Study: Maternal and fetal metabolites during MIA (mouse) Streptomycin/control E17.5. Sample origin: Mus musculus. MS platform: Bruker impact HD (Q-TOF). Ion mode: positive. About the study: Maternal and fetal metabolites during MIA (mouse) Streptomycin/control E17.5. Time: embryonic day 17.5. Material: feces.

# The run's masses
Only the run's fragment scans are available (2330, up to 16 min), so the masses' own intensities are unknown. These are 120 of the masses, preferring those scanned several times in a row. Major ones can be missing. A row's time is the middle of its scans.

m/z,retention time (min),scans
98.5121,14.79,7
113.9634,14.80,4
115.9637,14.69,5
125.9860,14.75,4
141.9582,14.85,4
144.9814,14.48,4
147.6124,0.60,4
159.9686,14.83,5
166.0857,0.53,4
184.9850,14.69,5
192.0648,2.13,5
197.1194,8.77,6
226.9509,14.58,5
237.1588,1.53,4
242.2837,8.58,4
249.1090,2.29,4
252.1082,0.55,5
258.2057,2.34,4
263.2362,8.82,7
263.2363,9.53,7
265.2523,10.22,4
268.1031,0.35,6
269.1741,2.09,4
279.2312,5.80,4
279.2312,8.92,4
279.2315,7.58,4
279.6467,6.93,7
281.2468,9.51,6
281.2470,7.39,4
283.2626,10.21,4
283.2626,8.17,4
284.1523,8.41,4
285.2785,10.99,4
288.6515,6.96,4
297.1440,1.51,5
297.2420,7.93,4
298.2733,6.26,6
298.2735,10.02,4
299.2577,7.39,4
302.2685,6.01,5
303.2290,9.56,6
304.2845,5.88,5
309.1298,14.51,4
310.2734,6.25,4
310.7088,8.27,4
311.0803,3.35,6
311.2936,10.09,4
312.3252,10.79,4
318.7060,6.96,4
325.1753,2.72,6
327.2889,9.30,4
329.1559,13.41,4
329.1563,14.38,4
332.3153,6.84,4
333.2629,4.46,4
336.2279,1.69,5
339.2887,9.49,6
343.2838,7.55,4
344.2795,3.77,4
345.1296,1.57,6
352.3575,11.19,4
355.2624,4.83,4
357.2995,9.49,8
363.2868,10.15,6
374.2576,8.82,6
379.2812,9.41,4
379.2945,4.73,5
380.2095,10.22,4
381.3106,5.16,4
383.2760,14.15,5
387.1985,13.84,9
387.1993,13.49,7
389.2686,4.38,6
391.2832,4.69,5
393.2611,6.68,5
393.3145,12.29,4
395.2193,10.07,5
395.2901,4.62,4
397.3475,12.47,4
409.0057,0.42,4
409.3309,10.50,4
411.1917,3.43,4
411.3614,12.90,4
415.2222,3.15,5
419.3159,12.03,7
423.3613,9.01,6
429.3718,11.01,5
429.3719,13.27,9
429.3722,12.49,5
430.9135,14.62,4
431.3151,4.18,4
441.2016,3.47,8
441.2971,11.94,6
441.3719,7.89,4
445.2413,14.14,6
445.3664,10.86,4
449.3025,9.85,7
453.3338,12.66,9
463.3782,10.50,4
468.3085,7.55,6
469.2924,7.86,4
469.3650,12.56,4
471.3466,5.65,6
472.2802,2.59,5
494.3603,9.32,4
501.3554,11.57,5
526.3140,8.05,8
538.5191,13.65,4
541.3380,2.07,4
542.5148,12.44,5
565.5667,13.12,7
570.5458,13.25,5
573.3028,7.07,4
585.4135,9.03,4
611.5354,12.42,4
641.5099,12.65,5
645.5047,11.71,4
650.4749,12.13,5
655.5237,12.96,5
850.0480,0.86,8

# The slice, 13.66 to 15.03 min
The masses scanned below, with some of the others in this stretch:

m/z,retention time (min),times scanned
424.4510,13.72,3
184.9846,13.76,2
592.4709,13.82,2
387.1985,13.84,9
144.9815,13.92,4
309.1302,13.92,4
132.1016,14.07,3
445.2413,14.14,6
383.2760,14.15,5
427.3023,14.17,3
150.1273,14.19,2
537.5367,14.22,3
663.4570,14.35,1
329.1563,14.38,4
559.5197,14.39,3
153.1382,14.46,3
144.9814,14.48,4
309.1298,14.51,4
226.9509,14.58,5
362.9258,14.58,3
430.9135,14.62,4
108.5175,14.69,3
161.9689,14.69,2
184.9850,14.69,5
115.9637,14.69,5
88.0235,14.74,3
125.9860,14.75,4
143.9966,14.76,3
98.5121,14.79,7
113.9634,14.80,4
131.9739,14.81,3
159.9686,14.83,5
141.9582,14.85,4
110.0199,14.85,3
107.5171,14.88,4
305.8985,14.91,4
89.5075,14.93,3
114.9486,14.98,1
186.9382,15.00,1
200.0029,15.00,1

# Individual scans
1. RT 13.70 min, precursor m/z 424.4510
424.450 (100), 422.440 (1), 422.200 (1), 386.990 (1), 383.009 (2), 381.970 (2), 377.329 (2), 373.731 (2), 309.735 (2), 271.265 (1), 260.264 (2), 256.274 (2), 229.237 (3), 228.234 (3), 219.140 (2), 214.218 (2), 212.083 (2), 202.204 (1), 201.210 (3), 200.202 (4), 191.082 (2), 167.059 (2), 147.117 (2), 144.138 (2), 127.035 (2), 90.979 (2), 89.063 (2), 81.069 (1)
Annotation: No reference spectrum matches. No formula scored well. Small ions: 147.117 C11H15+, 144.138 C8H18NO+.

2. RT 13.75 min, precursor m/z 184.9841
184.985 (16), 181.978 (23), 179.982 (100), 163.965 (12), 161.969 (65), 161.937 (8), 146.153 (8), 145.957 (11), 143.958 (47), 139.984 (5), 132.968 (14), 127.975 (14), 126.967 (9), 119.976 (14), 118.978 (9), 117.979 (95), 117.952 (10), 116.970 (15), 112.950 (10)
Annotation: Reads as inorganic or metal-containing ion.

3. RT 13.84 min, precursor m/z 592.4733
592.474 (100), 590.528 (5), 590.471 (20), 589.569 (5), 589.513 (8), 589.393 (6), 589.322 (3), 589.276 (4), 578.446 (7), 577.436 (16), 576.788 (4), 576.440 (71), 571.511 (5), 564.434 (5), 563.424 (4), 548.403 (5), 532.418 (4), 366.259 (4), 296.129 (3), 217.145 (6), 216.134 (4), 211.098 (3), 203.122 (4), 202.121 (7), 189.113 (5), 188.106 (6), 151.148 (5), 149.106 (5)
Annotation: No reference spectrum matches. Formula candidates: C39H62NO3+, score 0.10. Small ions: 151.148 C11H19+.

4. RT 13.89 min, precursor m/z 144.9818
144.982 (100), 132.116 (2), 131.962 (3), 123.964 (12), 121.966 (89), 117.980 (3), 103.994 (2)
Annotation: Reads as inorganic or metal-containing ion.

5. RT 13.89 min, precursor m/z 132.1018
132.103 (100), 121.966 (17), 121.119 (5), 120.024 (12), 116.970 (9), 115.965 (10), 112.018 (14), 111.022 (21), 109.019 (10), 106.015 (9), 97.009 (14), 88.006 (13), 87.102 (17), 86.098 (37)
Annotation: The ion is C6H14NO2+.

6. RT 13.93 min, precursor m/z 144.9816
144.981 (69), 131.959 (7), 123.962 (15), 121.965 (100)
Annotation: Reads as inorganic or metal-containing ion.

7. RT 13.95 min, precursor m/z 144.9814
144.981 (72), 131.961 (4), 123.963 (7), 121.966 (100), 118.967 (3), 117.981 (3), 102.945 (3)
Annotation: Reads as inorganic or metal-containing ion.

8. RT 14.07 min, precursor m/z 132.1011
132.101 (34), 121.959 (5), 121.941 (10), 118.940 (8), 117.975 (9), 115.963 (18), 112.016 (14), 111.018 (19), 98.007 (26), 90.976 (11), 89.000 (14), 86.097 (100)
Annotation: Tentative composition C6H14NO2+.

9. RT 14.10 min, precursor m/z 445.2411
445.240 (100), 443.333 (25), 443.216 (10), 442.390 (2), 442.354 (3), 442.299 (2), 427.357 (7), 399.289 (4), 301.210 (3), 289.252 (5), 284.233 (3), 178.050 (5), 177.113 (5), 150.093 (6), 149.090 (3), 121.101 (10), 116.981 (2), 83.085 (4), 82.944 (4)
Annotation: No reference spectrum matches. No formula scored well. Small ions: 121.101 C9H13+, 83.085 C6H11+.

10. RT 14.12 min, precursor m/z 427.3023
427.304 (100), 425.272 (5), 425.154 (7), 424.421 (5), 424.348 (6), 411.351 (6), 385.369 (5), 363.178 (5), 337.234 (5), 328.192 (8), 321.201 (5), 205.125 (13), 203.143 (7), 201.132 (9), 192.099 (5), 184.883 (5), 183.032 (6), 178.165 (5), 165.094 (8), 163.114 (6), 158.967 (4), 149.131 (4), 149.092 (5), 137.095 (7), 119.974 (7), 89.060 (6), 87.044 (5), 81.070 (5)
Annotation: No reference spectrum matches. No formula scored well. Small ions: 149.131 C11H17+, 149.092 C5H13N2O3+, 89.060 C4H9O2+, 87.044 C4H7O2+, 81.070 C6H9+.

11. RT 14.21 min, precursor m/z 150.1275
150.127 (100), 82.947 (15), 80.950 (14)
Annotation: The ion is C10H16N+.

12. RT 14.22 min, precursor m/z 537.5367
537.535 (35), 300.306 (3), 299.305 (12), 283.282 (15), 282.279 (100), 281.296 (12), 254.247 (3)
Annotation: Tentatively N-[2-(hexadecanoylamino)ethyl]hexadecanamide, CCCCCCCCCCCCCCCC(=O)NCCNC(=O)CCCCCCCCCCCCCCC or a related isomer (C34H68N2O2, [M+H]+). Likely class: Fatty Acyls.
Peaks: m/z 537.535 precursor; m/z 299.305 C18H39N2O+; m/z 282.279 C18H36NO+
Ranked candidates for C34H68N2O2 [M+H]+: N-[2-(hexadecanoylamino)ethyl]hexadecanamide, CCCCCCCCCCCCCCCC(=O)NCCNC(=O)CCCCCCCCCCCCCCC, p=40%; something else, p=60%

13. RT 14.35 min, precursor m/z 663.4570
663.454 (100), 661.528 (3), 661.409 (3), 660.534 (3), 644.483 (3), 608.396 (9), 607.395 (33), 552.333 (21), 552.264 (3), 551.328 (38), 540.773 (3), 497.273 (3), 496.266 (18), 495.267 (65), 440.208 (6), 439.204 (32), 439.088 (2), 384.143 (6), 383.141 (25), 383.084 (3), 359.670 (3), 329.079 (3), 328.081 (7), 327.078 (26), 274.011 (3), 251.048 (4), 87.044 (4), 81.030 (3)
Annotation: [M+H]+ of C42H63O4P; probably Tris(2,4-di-tert-butylphenyl)phosphate, CC(C)(C)c1ccc(OP(=O)(Oc2ccc(C(C)(C)C)cc2C(C)(C)C)Oc2ccc(C(C)(C)C)cc2C(C)(C)C)c(C(C)(C)C)c1 or a near isomer. Likely class: Organic phosphoric acids and derivatives.
Peaks: m/z 663.454 precursor; m/z 552.333 C34H49O4P+•; m/z 551.328 C34H48O4P+; m/z 495.267 C30H40O4P+; m/z 439.204 C26H32O4P+; m/z 383.141 C22H24O4P+; m/z 327.078 C18H16O4P+
Ranked candidates for C42H63O4P [M+H]+: Tris(2,4-di-tert-butylphenyl)phosphate, CC(C)(C)c1ccc(OP(=O)(Oc2ccc(C(C)(C)C)cc2C(C)(C)C)Oc2ccc(C(C)(C)C)cc2C(C)(C)C)c(C(C)(C)C)c1, p=41%; something else, p=59%

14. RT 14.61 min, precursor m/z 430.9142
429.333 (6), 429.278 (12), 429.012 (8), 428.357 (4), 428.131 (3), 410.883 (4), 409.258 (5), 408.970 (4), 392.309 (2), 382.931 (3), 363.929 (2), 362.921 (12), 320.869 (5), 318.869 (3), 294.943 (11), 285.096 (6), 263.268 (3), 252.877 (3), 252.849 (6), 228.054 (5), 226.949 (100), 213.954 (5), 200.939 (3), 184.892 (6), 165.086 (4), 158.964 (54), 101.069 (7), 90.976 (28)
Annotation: Reads as salt cluster ion.

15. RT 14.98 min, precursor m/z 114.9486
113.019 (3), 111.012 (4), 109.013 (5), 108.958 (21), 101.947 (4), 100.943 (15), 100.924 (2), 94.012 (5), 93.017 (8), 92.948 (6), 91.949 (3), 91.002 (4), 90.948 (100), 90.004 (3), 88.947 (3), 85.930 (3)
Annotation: Reads as inorganic or metal-containing ion.

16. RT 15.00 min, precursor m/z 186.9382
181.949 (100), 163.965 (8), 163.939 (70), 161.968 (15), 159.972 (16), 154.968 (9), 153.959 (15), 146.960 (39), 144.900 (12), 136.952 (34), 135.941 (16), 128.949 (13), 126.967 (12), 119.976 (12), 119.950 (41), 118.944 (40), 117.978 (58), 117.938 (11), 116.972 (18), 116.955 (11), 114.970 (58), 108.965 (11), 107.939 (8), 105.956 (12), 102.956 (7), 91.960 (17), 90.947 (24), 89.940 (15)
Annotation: Reads as inorganic or metal-containing ion.

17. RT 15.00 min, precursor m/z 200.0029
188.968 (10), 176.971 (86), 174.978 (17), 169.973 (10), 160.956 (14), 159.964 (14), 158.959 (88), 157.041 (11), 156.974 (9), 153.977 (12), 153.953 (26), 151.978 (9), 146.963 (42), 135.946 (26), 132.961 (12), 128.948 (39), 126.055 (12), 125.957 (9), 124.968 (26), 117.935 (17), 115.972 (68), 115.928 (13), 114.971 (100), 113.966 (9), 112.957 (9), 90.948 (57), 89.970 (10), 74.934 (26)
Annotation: Reads as inorganic or metal-containing ion.

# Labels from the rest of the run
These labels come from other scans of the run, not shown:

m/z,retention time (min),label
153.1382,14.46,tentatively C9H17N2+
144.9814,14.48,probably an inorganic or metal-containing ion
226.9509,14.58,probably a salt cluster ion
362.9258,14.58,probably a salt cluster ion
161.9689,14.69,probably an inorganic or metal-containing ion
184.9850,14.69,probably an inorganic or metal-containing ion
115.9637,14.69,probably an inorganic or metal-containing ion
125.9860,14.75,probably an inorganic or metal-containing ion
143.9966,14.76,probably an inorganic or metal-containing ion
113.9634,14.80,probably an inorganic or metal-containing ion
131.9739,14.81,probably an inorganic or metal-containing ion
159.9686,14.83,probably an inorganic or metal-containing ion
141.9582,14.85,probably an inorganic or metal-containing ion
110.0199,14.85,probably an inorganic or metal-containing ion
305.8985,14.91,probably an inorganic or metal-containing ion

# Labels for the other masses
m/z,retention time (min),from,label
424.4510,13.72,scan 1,unknown
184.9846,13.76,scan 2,probably an inorganic or metal-containing ion
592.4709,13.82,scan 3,unknown
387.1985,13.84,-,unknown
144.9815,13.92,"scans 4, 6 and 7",probably an inorganic or metal-containing ion
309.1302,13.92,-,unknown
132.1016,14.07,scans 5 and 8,probably C6H14NO2+
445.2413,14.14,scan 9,unknown
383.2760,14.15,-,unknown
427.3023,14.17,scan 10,unknown
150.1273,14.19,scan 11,probably C10H16N+
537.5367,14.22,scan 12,"tentatively N-[2-(hexadecanoylamino)ethyl]hexadecanamide or an isomer, C34H68N2O2 [M+H]+, usually a lab contaminant"
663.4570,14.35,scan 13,"likely Tris(2,4-di-tert-butylphenyl)phosphate or an isomer, C42H63O4P [M+H]+, usually a lab contaminant"
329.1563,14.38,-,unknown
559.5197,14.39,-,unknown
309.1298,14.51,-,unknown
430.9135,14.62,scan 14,probably a salt cluster ion
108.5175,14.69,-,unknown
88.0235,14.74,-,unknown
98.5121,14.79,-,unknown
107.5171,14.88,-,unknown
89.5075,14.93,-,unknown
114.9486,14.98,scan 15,probably an inorganic or metal-containing ion
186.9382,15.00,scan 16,probably an inorganic or metal-containing ion
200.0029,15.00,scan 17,probably an inorganic or metal-containing ion